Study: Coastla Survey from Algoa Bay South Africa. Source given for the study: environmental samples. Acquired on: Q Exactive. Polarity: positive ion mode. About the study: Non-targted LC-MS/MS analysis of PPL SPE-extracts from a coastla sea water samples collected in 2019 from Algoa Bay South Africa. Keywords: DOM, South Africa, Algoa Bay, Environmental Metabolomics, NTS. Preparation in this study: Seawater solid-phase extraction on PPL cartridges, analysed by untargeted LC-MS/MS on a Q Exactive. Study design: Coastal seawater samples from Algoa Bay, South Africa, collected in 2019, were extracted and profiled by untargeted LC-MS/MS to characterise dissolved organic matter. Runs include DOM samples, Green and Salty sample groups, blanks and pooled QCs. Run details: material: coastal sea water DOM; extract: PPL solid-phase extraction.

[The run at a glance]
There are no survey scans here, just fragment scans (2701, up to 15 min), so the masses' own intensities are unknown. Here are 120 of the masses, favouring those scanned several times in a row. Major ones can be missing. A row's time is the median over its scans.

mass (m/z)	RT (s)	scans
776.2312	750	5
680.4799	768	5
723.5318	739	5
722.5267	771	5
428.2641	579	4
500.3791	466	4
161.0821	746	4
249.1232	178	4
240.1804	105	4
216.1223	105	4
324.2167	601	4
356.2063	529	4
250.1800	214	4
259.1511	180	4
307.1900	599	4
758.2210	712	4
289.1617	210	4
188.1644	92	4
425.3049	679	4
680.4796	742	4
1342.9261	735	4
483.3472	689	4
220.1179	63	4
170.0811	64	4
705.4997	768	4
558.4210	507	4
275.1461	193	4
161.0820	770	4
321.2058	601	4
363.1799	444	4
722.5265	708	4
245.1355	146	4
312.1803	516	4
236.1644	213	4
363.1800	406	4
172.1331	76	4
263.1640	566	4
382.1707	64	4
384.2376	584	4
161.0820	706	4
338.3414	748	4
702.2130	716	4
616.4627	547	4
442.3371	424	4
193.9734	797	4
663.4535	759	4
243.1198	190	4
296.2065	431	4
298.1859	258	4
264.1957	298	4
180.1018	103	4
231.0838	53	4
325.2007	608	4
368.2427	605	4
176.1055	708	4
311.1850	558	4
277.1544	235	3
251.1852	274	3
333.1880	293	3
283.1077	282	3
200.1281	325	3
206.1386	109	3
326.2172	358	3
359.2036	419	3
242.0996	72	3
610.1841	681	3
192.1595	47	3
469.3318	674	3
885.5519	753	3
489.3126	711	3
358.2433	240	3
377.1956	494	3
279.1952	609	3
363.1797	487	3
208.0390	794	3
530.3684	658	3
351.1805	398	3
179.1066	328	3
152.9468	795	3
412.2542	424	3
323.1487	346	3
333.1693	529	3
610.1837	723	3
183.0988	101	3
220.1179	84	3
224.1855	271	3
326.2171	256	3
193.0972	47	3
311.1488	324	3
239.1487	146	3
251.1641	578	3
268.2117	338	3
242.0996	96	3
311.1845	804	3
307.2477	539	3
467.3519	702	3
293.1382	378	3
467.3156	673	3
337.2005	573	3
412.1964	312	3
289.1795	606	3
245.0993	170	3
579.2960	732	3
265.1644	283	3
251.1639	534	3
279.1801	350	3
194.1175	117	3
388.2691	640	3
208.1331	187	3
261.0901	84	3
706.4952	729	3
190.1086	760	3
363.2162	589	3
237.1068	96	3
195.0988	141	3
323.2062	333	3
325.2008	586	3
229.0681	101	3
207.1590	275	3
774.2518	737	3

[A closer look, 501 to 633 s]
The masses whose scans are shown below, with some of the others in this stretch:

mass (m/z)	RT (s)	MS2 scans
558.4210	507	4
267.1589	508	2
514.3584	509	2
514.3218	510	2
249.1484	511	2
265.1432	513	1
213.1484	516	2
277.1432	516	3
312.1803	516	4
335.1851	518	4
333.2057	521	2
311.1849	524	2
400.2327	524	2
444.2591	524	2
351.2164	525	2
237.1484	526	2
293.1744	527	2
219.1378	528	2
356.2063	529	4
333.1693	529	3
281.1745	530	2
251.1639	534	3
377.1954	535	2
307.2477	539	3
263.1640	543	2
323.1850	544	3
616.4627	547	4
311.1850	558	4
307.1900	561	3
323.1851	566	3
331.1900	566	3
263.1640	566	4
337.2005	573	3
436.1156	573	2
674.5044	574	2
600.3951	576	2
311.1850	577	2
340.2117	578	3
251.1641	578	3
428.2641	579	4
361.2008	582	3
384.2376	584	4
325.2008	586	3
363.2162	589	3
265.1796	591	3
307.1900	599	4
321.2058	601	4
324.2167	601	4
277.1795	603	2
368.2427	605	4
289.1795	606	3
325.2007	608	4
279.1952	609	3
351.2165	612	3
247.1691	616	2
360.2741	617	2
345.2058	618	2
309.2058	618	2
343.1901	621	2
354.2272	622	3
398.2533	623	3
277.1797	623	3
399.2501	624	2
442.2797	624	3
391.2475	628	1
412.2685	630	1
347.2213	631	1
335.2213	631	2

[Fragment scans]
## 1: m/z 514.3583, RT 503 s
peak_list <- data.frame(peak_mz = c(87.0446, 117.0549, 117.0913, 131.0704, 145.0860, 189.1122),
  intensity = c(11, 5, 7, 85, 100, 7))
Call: C24H52NO10+; most likely C24H48O10 as [M+NH4]+. No structure assigned. (p = 0.94).
Peak formulas, by exact mass: 189.1122: C9H17O4+; 145.0860: C7H13O3+; 131.0704: C6H11O3+; 117.0913: C6H13O2+; 117.0549: C5H9O3+; 87.0446: C4H7O2+

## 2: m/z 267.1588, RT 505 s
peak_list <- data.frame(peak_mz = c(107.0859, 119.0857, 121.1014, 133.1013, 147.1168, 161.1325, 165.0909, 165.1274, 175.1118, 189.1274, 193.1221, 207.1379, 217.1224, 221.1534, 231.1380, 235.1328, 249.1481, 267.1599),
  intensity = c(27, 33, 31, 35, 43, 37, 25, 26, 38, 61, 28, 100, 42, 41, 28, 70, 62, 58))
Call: Ion formula C15H23O4+; adduct and structure open. (p = 1.00).
Peak formulas, by exact mass: 267.1599: C15H23O4+ (precursor); 249.1481: C15H21O3+ (loss of H2O); 235.1328: C14H19O3+ (loss of CH4O); 231.1380: C15H19O2+ (loss of 2 H2O); 221.1534: C14H21O2+ (loss of CH2O2); 217.1224: C14H17O2+; 207.1379: C13H19O2+ (loss of C2H4O2); 193.1221: C12H17O2+ (loss of C3H6O2); 189.1274: C13H17O+ (loss of C2H6O3); 175.1118: C12H15O+ (loss of C3H8O3); 165.1274: C11H17O+ (loss of C4H6O3); 165.0909: C10H13O2+ (loss of C5H10O2); 161.1325: C12H17+ (loss of C3H6O4); 147.1168: C11H15+ (loss of C4H8O4); 119.0857: C9H11+ (loss of C6H12O4); 107.0859: C8H11+ (loss of C7H12O4)

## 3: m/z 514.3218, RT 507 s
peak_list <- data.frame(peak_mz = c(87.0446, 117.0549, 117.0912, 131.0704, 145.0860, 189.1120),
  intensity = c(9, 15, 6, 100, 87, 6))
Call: C23H48NO11+; most likely C23H44O11 as [M+NH4]+. No structure assigned. (p = 0.97).
Peak formulas, by exact mass: 189.1120: C9H17O4+; 145.0860: C7H13O3+; 131.0704: C6H11O3+; 117.0912: C6H13O2+; 117.0549: C5H9O3+; 87.0446: C4H7O2+
Structure candidates for C23H44O11 [M+NH4]+, most likely first: C=COCCOCCOCCOCCOCCOCCOCCOCCOCCC(=O)OCC, p=17%; C=CCOCCOCCOCCOCCOCCOCCOCCOCCOCCC(=O)OC, p=4%; not listed, p=79%

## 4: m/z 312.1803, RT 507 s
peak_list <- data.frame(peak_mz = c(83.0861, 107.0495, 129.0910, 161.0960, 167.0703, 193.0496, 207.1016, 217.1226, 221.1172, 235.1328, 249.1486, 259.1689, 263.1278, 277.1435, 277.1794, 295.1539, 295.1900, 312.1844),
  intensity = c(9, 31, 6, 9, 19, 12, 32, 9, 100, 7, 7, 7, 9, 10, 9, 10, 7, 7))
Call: C16H26NO5+; most likely C16H22O5 as [M+NH4]+. No structure assigned. (p = 0.94).
Peak formulas, by exact mass: 312.1844: C16H26NO5+ (precursor); 295.1539: C16H23O5+ (loss of NH3); 277.1435: C16H21O4+ (loss of H2O + NH3); 263.1278: C15H19O4+; 249.1486: C15H21O3+ (loss of CH5NO2); 235.1328: C14H19O3+ (loss of C2H7NO2); 221.1172: C13H17O3+ (loss of C3H9NO2); 217.1226: C14H17O2+; 207.1016: C12H15O3+ (loss of C4H11NO2); 167.0703: C9H11O3+ (loss of C7H15NO2); 161.0960: C11H13O+ (loss of C5H13NO4); 129.0910: C7H13O2+ (loss of C9H13NO3); 107.0495: C7H7O+; 83.0861: C6H11+

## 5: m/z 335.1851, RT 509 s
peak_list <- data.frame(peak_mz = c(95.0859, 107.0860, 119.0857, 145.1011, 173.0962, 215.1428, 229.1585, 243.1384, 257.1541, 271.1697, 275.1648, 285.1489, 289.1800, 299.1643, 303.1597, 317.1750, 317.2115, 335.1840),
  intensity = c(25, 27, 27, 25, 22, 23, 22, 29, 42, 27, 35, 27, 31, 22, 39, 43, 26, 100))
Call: Ion formula C19H27O5+; adduct and structure open. (p = 1.00).
Peak formulas, by exact mass: 335.1840: C19H27O5+ (precursor); 317.1750: C19H25O4+ (loss of H2O); 303.1597: C18H23O4+ (loss of CH4O); 299.1643: C19H23O3+ (loss of 2 H2O); 289.1800: C18H25O3+ (loss of CH2O2); 285.1489: C18H21O3+; 275.1648: C17H23O3+ (loss of C2H4O2); 271.1697: C18H23O2+ (loss of CH2O2 + H2O); 257.1541: C17H21O2+ (loss of C2H6O3); 243.1384: C16H19O2+ (loss of C3H8O3); 229.1585: C16H21O+ (loss of C3H6O4); 215.1428: C15H19O+ (loss of C4H8O4); 173.0962: C12H13O+ (loss of C7H14O4); 145.1011: C11H13+ (loss of C8H14O5); 119.0857: C9H11+; 107.0860: C8H11+; 95.0859: C7H11+

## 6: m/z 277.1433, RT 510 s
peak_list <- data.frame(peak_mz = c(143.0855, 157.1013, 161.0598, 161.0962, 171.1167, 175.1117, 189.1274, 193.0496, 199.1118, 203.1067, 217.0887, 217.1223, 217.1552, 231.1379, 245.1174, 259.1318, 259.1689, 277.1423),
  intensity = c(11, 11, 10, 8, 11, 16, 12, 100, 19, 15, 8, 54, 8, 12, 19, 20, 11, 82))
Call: Ion formula C16H21O4+; adduct and structure open. (p = 0.99).
Peak formulas, by exact mass: 277.1423: C16H21O4+ (precursor); 245.1174: C15H17O3+ (loss of CH4O); 231.1379: C15H19O2+ (loss of CH2O2); 217.1223: C14H17O2+ (loss of C2H4O2); 203.1067: C13H15O2+ (loss of C3H6O2); 199.1118: C14H15O+ (loss of C2H6O3); 193.0496: C10H9O4+ (loss of C6H12); 189.1274: C13H17O+ (loss of C3H4O3); 175.1117: C12H15O+ (loss of C4H6O3); 171.1167: C13H15+ (loss of C3H6O4); 161.0962: C11H13O+ (loss of C5H8O3); 161.0598: C10H9O2+ (loss of C6H12O2); 157.1013: C12H13+ (loss of C4H8O4); 143.0855: C11H11+ (loss of C5H10O4)

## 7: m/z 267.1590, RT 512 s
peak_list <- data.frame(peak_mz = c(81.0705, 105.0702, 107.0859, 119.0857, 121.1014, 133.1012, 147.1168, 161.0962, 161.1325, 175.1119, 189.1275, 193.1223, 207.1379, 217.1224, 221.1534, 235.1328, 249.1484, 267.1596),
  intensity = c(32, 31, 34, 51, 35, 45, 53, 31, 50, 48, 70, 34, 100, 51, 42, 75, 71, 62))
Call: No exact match. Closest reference: artemisinin, CC1CCC2C(C)C(=O)OC3OC4(C)CCC1C32OO4 ([M+H-H2O]+ 265.1434), shifted by +2.0157 (+H2). That gives C15H23O4+. The scaffold is a hypothesis.
Peak formulas, by exact mass: 267.1596: C15H23O4+ (precursor); 249.1484: C15H21O3+ (loss of H2O); 221.1534: C14H21O2+ (loss of CH2O2); 207.1379: C13H19O2+ (loss of C2H4O2); 193.1223: C12H17O2+ (loss of C3H6O2); 189.1275: C13H17O+ (loss of C2H6O3); 175.1119: C12H15O+ (loss of C3H8O3); 161.1325: C12H17+ (loss of C3H6O4); 161.0962: C11H13O+ (loss of C4H10O3); 147.1168: C11H15+ (loss of C4H8O4); 119.0857: C9H11+ (loss of C6H12O4); 107.0859: C8H11+ (loss of C7H12O4); 105.0702: C8H9+ (loss of C7H14O4); 81.0705: C6H9+ (loss of C9H14O4)

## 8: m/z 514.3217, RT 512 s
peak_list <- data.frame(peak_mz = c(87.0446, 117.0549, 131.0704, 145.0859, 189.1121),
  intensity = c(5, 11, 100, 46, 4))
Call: C23H48NO11+; most likely C23H44O11 as [M+NH4]+. No structure assigned. (p = 0.97).
Peak formulas, by exact mass: 189.1121: C9H17O4+; 145.0859: C7H13O3+; 131.0704: C6H11O3+; 117.0549: C5H9O3+; 87.0446: C4H7O2+
Structure candidates for C23H44O11 [M+NH4]+, most likely first: C=COCCOCCOCCOCCOCCOCCOCCOCCOCCC(=O)OCC, p=17%; C=CCOCCOCCOCCOCCOCCOCCOCCOCCOCCC(=O)OC, p=4%; not listed, p=79%

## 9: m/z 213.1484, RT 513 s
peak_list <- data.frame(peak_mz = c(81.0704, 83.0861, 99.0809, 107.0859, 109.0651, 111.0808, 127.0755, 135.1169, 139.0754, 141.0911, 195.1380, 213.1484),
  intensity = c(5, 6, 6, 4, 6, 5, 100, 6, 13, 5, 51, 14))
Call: Ion formula C12H21O3+; adduct and structure open. (p = 1.00).
Peak formulas, by exact mass: 213.1484: C12H21O3+ (precursor); 195.1380: C12H19O2+ (loss of H2O); 141.0911: C8H13O2+ (loss of C4H8O); 139.0754: C8H11O2+ (loss of C4H10O); 135.1169: C10H15+ (loss of C2H6O3); 127.0755: C7H11O2+ (loss of C5H10O); 111.0808: C7H11O+ (loss of C5H10O2); 109.0651: C7H9O+ (loss of C5H12O2); 107.0859: C8H11+ (loss of C4H10O3); 99.0809: C6H11O+ (loss of C6H10O2); 83.0861: C6H11+ (loss of C6H10O3); 81.0704: C6H9+ (loss of C6H12O3)

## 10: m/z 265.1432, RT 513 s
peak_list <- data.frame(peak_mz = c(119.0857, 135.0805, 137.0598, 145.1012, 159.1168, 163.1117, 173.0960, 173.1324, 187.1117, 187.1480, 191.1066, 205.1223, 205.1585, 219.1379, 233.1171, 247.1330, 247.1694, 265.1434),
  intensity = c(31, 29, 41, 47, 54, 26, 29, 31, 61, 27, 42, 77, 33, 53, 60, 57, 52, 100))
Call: Ion formula C15H21O4+; adduct and structure open. (p = 1.00).
Peak formulas, by exact mass: 265.1434: C15H21O4+ (precursor); 247.1330: C15H19O3+ (loss of H2O); 233.1171: C14H17O3+ (loss of CH4O); 219.1379: C14H19O2+ (loss of CH2O2); 205.1223: C13H17O2+ (loss of C2H4O2); 191.1066: C12H15O2+ (loss of C3H6O2); 187.1480: C14H19+ (loss of CH2O4); 187.1117: C13H15O+ (loss of C2H6O3); 173.1324: C13H17+ (loss of C2H4O4); 173.0960: C12H13O+ (loss of C3H8O3); 163.1117: C11H15O+ (loss of C4H6O3); 159.1168: C12H15+ (loss of C3H6O4); 145.1012: C11H13+ (loss of C4H8O4); 137.0598: C8H9O2+ (loss of C7H12O2); 135.0805: C9H11O+ (loss of C6H10O3); 119.0857: C9H11+ (loss of C6H10O4)

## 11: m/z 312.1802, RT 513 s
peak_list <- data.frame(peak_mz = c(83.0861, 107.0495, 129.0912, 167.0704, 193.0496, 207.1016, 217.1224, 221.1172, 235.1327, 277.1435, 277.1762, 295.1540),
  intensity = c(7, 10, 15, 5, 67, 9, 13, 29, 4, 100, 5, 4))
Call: C16H26NO5+; most likely C16H22O5 as [M+NH4]+. No structure assigned. (p = 0.96).
Peak formulas, by exact mass: 295.1540: C16H23O5+ (loss of NH3); 277.1435: C16H21O4+ (loss of H2O + NH3); 235.1327: C14H19O3+ (loss of C2H7NO2); 221.1172: C13H17O3+ (loss of C3H9NO2); 217.1224: C14H17O2+; 207.1016: C12H15O3+ (loss of C4H11NO2); 167.0704: C9H11O3+ (loss of C7H15NO2); 129.0912: C7H13O2+ (loss of C9H13NO3); 107.0495: C7H7O+; 83.0861: C6H11+

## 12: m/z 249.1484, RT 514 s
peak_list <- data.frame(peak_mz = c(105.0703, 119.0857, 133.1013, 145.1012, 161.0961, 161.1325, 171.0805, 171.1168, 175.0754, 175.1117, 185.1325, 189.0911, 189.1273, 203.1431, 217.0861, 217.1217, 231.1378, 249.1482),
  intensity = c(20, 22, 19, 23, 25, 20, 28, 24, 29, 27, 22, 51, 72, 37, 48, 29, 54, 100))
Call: Ion formula C15H21O3+; adduct and structure open. (p = 1.00).
Peak formulas, by exact mass: 249.1482: C15H21O3+ (precursor); 231.1378: C15H19O2+ (loss of H2O); 217.1217: C14H17O2+ (loss of CH4O); 203.1431: C14H19O+ (loss of CH2O2); 189.1273: C13H17O+ (loss of C2H4O2); 189.0911: C12H13O2+ (loss of C3H8O); 185.1325: C14H17+ (loss of CH2O2 + H2O); 175.1117: C12H15O+ (loss of C3H6O2); 175.0754: C11H11O2+ (loss of C4H10O); 171.1168: C13H15+ (loss of C2H6O3); 171.0805: C12H11O+; 161.1325: C12H17+ (loss of C3H4O3); 161.0961: C11H13O+ (loss of C4H8O2); 145.1012: C11H13+ (loss of C4H8O3); 119.0857: C9H11+ (loss of C6H10O3); 105.0703: C8H9+ (loss of C7H12O3)

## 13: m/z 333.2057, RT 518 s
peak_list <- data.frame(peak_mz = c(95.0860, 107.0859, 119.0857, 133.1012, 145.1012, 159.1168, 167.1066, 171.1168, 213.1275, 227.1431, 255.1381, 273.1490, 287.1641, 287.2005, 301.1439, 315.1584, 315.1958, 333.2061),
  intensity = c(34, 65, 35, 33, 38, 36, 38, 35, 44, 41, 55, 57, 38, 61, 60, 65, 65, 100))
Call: Ion formula C20H29O4+; adduct and structure open. (p = 1.00).
Peak formulas, by exact mass: 333.2061: C20H29O4+ (precursor); 315.1958: C20H27O3+ (loss of H2O); 287.2005: C19H27O2+ (loss of CH2O2); 287.1641: C18H23O3+ (loss of C2H6O); 273.1490: C17H21O3+ (loss of C3H8O); 255.1381: C17H19O2+; 227.1431: C16H19O+ (loss of C4H10O3); 213.1275: C15H17O+ (loss of C5H12O3); 171.1168: C13H15+ (loss of C7H14O4); 167.1066: C10H15O2+ (loss of C10H14O2); 159.1168: C12H15+ (loss of C8H14O4); 145.1012: C11H13+ (loss of C9H16O4); 119.0857: C9H11+; 107.0859: C8H11+; 95.0860: C7H11+

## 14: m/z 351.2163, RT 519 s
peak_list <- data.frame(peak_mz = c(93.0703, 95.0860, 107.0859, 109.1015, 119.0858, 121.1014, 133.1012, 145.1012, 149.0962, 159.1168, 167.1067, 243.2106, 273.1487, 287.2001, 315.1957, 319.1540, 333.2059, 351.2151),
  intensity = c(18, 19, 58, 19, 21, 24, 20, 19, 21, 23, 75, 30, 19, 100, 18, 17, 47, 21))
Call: Ion formula C20H31O5+; adduct and structure open. (p = 1.00).
Peak formulas, by exact mass: 351.2151: C20H31O5+ (precursor); 333.2059: C20H29O4+ (loss of H2O); 315.1957: C20H27O3+ (loss of 2 H2O); 287.2001: C19H27O2+ (loss of CH2O2 + H2O); 273.1487: C17H21O3+; 243.2106: C18H27+ (loss of C2H4O5); 167.1067: C10H15O2+ (loss of C10H16O3); 159.1168: C12H15+ (loss of C8H16O5); 149.0962: C10H13O+; 145.1012: C11H13+; 119.0858: C9H11+; 109.1015: C8H13+; 107.0859: C8H11+; 95.0860: C7H11+; 93.0703: C7H9+

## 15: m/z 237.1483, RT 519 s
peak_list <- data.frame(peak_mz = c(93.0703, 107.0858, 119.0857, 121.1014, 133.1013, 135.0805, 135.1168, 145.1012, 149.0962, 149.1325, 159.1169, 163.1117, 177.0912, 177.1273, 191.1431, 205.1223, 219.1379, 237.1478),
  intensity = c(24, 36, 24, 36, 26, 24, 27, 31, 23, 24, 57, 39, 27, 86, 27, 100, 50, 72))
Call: C14H21O3+; most likely C14H20O3 as [M+H]+. No structure assigned. (p = 0.89).
Peak formulas, by exact mass: 237.1478: C14H21O3+ (precursor); 219.1379: C14H19O2+ (loss of H2O); 205.1223: C13H17O2+ (loss of CH4O); 191.1431: C13H19O+ (loss of CH2O2); 177.1273: C12H17O+ (loss of C2H4O2); 177.0912: C11H13O2+ (loss of C3H8O); 163.1117: C11H15O+ (loss of C3H6O2); 159.1169: C12H15+ (loss of C2H6O3); 149.1325: C11H17+ (loss of C3H4O3); 149.0962: C10H13O+ (loss of C4H8O2); 145.1012: C11H13+ (loss of C3H8O3); 135.1168: C10H15+ (loss of C4H6O3); 135.0805: C9H11O+ (loss of C5H10O2); 119.0857: C9H11+ (loss of C5H10O3); 107.0858: C8H11+ (loss of C6H10O3); 93.0703: C7H9+ (loss of C7H12O3)

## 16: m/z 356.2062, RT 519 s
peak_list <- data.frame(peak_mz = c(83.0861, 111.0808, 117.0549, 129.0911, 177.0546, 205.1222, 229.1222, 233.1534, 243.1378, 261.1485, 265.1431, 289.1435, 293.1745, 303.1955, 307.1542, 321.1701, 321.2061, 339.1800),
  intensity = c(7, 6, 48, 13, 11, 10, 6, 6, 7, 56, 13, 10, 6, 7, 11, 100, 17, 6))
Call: C18H30NO6+; most likely C18H26O6 as [M+NH4]+. No structure assigned. (p = 0.99).
Peak formulas, by exact mass: 339.1800: C18H27O6+ (loss of NH3); 321.1701: C18H25O5+ (loss of H2O + NH3); 307.1542: C17H23O5+; 293.1745: C17H25O4+ (loss of CH5NO2); 289.1435: C17H21O4+; 265.1431: C15H21O4+ (loss of C3H9NO2); 261.1485: C16H21O3+; 243.1378: C16H19O2+; 233.1534: C15H21O2+ (loss of C3H9NO4); 229.1222: C15H17O2+; 205.1222: C13H17O2+ (loss of C5H13NO4); 177.0546: C10H9O3+; 129.0911: C7H13O2+; 117.0549: C5H9O3+; 111.0808: C7H11O+; 83.0861: C6H11+

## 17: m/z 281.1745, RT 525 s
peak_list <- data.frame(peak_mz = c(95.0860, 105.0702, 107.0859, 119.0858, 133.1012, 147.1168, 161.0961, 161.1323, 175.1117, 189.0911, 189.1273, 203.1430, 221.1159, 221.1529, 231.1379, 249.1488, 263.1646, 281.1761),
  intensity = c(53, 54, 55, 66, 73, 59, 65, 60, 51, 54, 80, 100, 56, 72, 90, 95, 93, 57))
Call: Ion formula C16H25O4+; adduct and structure open. (p = 1.00).
Peak formulas, by exact mass: 281.1761: C16H25O4+ (precursor); 263.1646: C16H23O3+ (loss of H2O); 249.1488: C15H21O3+ (loss of CH4O); 231.1379: C15H19O2+; 221.1529: C14H21O2+ (loss of C2H4O2); 203.1430: C14H19O+ (loss of C2H6O3); 189.1273: C13H17O+ (loss of C3H8O3); 175.1117: C12H15O+ (loss of C4H10O3); 161.1323: C12H17+ (loss of C4H8O4); 161.0961: C11H13O+ (loss of C5H12O3); 147.1168: C11H15+ (loss of C5H10O4); 119.0858: C9H11+ (loss of C7H14O4); 107.0859: C8H11+ (loss of C8H14O4); 105.0702: C8H9+ (loss of C8H16O4); 95.0860: C7H11+ (loss of C9H14O4)

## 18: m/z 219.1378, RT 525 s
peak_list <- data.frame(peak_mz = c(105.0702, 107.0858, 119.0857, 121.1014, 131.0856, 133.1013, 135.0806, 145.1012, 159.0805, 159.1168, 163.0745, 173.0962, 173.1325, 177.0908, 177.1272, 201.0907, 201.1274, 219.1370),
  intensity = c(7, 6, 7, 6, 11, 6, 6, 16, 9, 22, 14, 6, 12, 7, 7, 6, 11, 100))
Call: Ion formula C14H19O2+; adduct and structure open. (p = 1.00).
Peak formulas, by exact mass: 219.1370: C14H19O2+ (precursor); 201.1274: C14H17O+ (loss of H2O); 177.1272: C12H17O+ (loss of C2H2O); 177.0908: C11H13O2+ (loss of C3H6); 173.1325: C13H17+ (loss of CH2O2); 173.0962: C12H13O+ (loss of C2H6O); 163.0745: C10H11O2+ (loss of C4H8); 159.1168: C12H15+ (loss of C2H4O2); 159.0805: C11H11O+ (loss of C3H8O); 145.1012: C11H13+ (loss of C3H6O2); 135.0806: C9H11O+ (loss of C5H8O); 131.0856: C10H11+ (loss of C4H8O2); 119.0857: C9H11+ (loss of C5H8O2); 107.0858: C8H11+ (loss of C6H8O2); 105.0702: C8H9+ (loss of C6H10O2)

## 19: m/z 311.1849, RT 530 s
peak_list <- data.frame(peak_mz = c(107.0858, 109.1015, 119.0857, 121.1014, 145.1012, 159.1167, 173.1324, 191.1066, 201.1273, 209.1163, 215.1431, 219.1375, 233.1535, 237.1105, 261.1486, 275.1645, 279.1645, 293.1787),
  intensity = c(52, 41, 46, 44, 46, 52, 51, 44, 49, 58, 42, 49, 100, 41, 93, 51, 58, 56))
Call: Ion formula C17H27O5+; adduct and structure open. (p = 1.00).
Peak formulas, by exact mass: 275.1645: C17H23O3+ (loss of 2 H2O); 261.1486: C16H21O3+; 233.1535: C15H21O2+ (loss of C2H6O3); 219.1375: C14H19O2+ (loss of C3H8O3); 215.1431: C15H19O+; 209.1163: C12H17O3+ (loss of C5H10O2); 201.1273: C14H17O+; 191.1066: C12H15O2+ (loss of C5H12O3); 173.1324: C13H17+ (loss of C4H10O5); 159.1167: C12H15+ (loss of C5H12O5); 145.1012: C11H13+ (loss of C6H14O5); 119.0857: C9H11+ (loss of C8H16O5); 109.1015: C8H13+; 107.0858: C8H11+

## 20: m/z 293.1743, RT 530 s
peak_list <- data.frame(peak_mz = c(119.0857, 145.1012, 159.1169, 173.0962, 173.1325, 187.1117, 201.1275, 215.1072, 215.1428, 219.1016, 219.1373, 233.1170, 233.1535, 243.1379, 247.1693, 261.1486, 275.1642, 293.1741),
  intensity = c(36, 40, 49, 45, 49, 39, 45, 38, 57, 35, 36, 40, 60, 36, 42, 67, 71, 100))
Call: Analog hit: parthenolide | C=C1C(=O)OC2C1CCC(C)=CCCC1(C)OC21 | [M+H]+ | delta +44.0262 | +C2H4O. Likely C17H24O4, observed as [M+H]+. The scaffold is a hypothesis.
Peak formulas, by exact mass: 293.1741: C17H25O4+ (precursor); 275.1642: C17H23O3+ (loss of H2O); 247.1693: C16H23O2+ (loss of CH2O2); 233.1535: C15H21O2+ (loss of C2H4O2); 233.1170: C14H17O3+ (loss of C3H8O); 219.1373: C14H19O2+ (loss of C3H6O2); 219.1016: C13H15O3+ (loss of C4H10O); 215.1428: C15H19O+ (loss of C2H6O3); 215.1072: C14H15O2+; 201.1275: C14H17O+ (loss of C3H8O3); 187.1117: C13H15O+ (loss of C4H10O3); 173.0962: C12H13O+ (loss of C5H12O3); 159.1169: C12H15+ (loss of C5H10O4); 145.1012: C11H13+ (loss of C6H12O4); 119.0857: C9H11+ (loss of C8H14O4)

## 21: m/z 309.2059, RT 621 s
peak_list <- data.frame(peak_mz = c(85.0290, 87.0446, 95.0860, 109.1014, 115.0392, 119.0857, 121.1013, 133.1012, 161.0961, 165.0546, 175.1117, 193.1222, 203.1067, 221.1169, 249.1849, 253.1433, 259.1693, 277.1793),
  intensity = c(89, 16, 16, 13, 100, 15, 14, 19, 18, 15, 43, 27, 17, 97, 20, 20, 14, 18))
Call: C18H29O4+; most likely C18H28O4 as [M+H]+. No structure assigned. (p = 0.86).
Peak formulas, by exact mass: 277.1793: C17H25O3+ (loss of CH4O); 259.1693: C17H23O2+; 253.1433: C14H21O4+ (loss of C4H8); 249.1849: C16H25O2+ (loss of C2H4O2); 221.1169: C13H17O3+ (loss of C5H12O); 193.1222: C12H17O2+ (loss of C6H12O2); 175.1117: C12H15O+ (loss of C6H14O3); 165.0546: C9H9O3+ (loss of C9H20O); 161.0961: C11H13O+ (loss of C7H16O3); 119.0857: C9H11+ (loss of C9H18O4); 115.0392: C5H7O3+ (loss of C13H22O); 109.1014: C8H13+; 95.0860: C7H11+; 87.0446: C4H7O2+; 85.0290: C4H5O2+

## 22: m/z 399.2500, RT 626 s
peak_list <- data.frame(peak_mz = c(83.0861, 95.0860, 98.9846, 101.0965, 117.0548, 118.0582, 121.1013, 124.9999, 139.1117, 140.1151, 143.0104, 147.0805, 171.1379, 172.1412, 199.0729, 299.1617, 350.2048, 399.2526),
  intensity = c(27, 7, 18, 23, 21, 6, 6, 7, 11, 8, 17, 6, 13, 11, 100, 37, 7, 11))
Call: Likely Tri(butoxyethyl)phosphate, CCCCOCCOP(=O)(OCCOCCCC)OCCOCCCC or a close isomer (C18H39O7P, [M+H]+). (p = 0.71).
Peak formulas, by exact mass: 399.2526: C18H40O7P+ (precursor); 299.1617: C12H28O6P+ (loss of C6H12O); 199.0729: C6H16O5P+; 171.1379: C10H19O2+; 147.0805: C10H11O+; 143.0104: C2H8O5P+; 139.1117: C9H15O+; 124.9999: C2H6O4P+; 117.0548: C5H9O3+; 101.0965: C6H13O+; 98.9846: H4O4P+; 95.0860: C7H11+; 83.0861: C6H11+
Structure candidates for C18H39O7P [M+H]+, most likely first: Tri(butoxyethyl)phosphate, CCCCOCCOP(=O)(OCCOCCCC)OCCOCCCC, p=12%; not listed, p=88%

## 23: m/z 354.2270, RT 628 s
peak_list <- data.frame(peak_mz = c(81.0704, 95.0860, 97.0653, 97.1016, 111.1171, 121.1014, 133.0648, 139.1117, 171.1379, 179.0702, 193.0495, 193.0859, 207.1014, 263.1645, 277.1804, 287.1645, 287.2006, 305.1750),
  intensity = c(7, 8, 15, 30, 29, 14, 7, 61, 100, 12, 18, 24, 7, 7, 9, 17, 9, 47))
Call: Ion formula C19H32NO5+; adduct and structure open. (p = 0.99).
Peak formulas, by exact mass: 305.1750: C18H25O4+; 287.1645: C18H23O3+; 277.1804: C17H25O3+ (loss of C2H7NO2); 263.1645: C16H23O3+ (loss of C3H9NO2); 207.1014: C12H15O3+ (loss of C7H17NO2); 193.0859: C11H13O3+ (loss of C8H19NO2); 193.0495: C10H9O4+; 179.0702: C10H11O3+ (loss of C9H21NO2); 171.1379: C10H19O2+ (loss of C9H13NO3); 139.1117: C9H15O+; 133.0648: C9H9O+; 111.1171: C8H15+; 97.1016: C7H13+; 97.0653: C6H9O+; 95.0860: C7H11+; 81.0704: C6H9+

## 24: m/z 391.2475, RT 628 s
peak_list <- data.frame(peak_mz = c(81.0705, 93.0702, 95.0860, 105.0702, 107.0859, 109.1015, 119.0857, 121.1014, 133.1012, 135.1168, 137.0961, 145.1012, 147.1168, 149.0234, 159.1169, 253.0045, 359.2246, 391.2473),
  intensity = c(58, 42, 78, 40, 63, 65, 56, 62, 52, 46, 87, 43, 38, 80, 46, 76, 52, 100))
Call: C23H35O5+; most likely C23H34O5 as [M+H]+. No structure assigned. (p = 0.82).
Peak formulas, by exact mass: 391.2473: C23H35O5+ (precursor); 159.1169: C12H15+; 149.0234: C8H5O3+; 147.1168: C11H15+; 145.1012: C11H13+; 137.0961: C9H13O+; 135.1168: C10H15+; 119.0857: C9H11+; 109.1015: C8H13+; 107.0859: C8H11+; 105.0702: C8H9+; 95.0860: C7H11+; 93.0702: C7H9+; 81.0705: C6H9+
Structure candidates for C23H34O5 [M+H]+, most likely first: COC12CC3C(CC(OC(C)=O)C4C(C)(C)CCCC34C)C(C)C1=CC(=O)O2, p=6%; ALFADOLONE (aDOLONE) ACETATE, BP STANDARD, CC(=O)OCC(=O)C1CCC2C3CCC4CC(O)CCC4(C)C3C(=O)CC12C, p=4%; not listed, p=90%

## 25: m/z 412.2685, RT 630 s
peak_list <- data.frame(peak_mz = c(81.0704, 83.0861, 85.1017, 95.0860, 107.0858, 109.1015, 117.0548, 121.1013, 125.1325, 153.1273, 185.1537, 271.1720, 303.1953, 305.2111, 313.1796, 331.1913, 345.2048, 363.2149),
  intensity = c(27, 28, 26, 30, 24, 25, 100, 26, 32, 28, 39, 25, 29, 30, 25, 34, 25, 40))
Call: C22H38NO6+; most likely C22H34O6 as [M+NH4]+. No structure assigned. (p = 0.85).
Peak formulas, by exact mass: 331.1913: C20H27O4+; 313.1796: C20H25O3+; 305.2111: C19H29O3+ (loss of C3H9NO3); 303.1953: C19H27O3+; 185.1537: C11H21O2+; 153.1273: C10H17O+; 125.1325: C9H17+; 117.0548: C5H9O3+; 109.1015: C8H13+; 107.0858: C8H11+; 95.0860: C7H11+; 85.1017: C6H13+; 83.0861: C6H11+; 81.0704: C6H9+

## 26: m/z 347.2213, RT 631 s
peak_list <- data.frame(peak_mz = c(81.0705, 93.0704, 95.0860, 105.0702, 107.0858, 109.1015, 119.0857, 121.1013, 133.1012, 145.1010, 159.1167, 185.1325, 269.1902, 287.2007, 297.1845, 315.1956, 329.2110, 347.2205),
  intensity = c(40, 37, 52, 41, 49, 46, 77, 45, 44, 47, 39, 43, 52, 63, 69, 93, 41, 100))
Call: Ion formula C21H31O4+; adduct and structure open. (p = 1.00).
Peak formulas, by exact mass: 347.2205: C21H31O4+ (precursor); 329.2110: C21H29O3+ (loss of H2O); 315.1956: C20H27O3+ (loss of CH4O); 297.1845: C20H25O2+; 287.2007: C19H27O2+ (loss of C2H4O2); 269.1902: C19H25O+ (loss of C2H6O3); 185.1325: C14H17+ (loss of C7H14O4); 159.1167: C12H15+ (loss of C9H16O4); 145.1010: C11H13+; 119.0857: C9H11+; 109.1015: C8H13+; 107.0858: C8H11+; 105.0702: C8H9+; 95.0860: C7H11+; 93.0704: C7H9+; 81.0705: C6H9+
Structure candidates for C21H30O4 [M+H]+, most likely first: COC(=O)C1=CC23CC(C)CCC2C2(C)CCC(C(C)C)C(=O)C12O3, p=7%; Clerodermic acid methyl ester, COC(=O)C1=CCCC2C1(C)CCC(C)C2(C)CCC1=CC(=O)OC1, p=3%; not listed, p=90%

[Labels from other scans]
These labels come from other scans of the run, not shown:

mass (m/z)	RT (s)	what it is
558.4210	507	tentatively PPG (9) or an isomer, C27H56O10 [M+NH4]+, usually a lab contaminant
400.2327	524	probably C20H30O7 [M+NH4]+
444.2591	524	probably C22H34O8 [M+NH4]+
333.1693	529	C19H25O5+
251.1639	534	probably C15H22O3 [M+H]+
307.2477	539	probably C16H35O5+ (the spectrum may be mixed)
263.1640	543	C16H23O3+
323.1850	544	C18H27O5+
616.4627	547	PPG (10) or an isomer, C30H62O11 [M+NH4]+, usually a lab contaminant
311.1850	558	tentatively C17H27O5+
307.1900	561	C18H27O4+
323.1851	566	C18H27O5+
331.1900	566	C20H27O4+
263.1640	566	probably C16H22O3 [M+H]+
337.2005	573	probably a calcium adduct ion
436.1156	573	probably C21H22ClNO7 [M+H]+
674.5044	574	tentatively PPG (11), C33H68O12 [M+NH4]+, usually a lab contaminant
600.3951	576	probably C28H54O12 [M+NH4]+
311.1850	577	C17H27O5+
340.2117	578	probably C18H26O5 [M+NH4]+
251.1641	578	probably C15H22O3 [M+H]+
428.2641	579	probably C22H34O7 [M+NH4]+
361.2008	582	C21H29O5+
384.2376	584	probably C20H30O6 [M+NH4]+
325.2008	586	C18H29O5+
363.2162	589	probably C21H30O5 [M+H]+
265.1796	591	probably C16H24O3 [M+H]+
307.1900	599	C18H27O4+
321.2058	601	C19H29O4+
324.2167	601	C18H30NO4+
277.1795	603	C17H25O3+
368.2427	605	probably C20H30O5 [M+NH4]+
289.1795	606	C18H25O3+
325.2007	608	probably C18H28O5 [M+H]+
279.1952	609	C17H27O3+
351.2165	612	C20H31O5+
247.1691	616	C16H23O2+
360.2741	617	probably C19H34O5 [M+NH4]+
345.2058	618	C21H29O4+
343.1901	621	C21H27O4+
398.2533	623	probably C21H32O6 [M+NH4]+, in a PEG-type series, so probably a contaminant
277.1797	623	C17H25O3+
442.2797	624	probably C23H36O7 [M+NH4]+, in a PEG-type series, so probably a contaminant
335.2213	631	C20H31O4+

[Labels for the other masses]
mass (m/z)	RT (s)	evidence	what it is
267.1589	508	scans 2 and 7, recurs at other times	C15H23O4+ (perhaps background, or a peak's tail)
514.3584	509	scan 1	probably C24H48O10 [M+NH4]+
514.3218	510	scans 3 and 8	probably C23H44O11 [M+NH4]+
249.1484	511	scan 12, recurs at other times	C15H21O3+ (perhaps background, or a peak's tail)
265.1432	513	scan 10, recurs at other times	C15H21O4+ (perhaps background, or a peak's tail)
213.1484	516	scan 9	C12H21O3+
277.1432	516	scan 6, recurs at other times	C16H21O4+ (perhaps background, or a peak's tail)
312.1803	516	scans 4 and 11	probably C16H22O5 [M+NH4]+
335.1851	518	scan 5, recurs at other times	C19H27O5+ (perhaps background, or a peak's tail)
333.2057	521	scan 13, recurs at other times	C20H29O4+ (perhaps background, or a peak's tail)
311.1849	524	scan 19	C17H27O5+
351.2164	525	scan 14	C20H31O5+
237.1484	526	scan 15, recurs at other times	probably C14H20O3 [M+H]+ (perhaps background, or a peak's tail)
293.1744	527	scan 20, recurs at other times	probably C17H24O4 [M+H]+ (perhaps background, or a peak's tail)
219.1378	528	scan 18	C14H19O2+
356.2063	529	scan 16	probably C18H26O6 [M+NH4]+
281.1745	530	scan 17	C16H25O4+
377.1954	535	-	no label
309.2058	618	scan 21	probably C18H28O4 [M+H]+
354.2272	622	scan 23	C19H32NO5+, in a PEG-type series, so probably a contaminant
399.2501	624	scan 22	likely Tri(butoxyethyl)phosphate or an isomer, C18H39O7P [M+H]+, usually a lab contaminant
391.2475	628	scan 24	probably C23H34O5 [M+H]+
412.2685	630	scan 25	probably C22H34O6 [M+NH4]+
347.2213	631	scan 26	C21H31O4+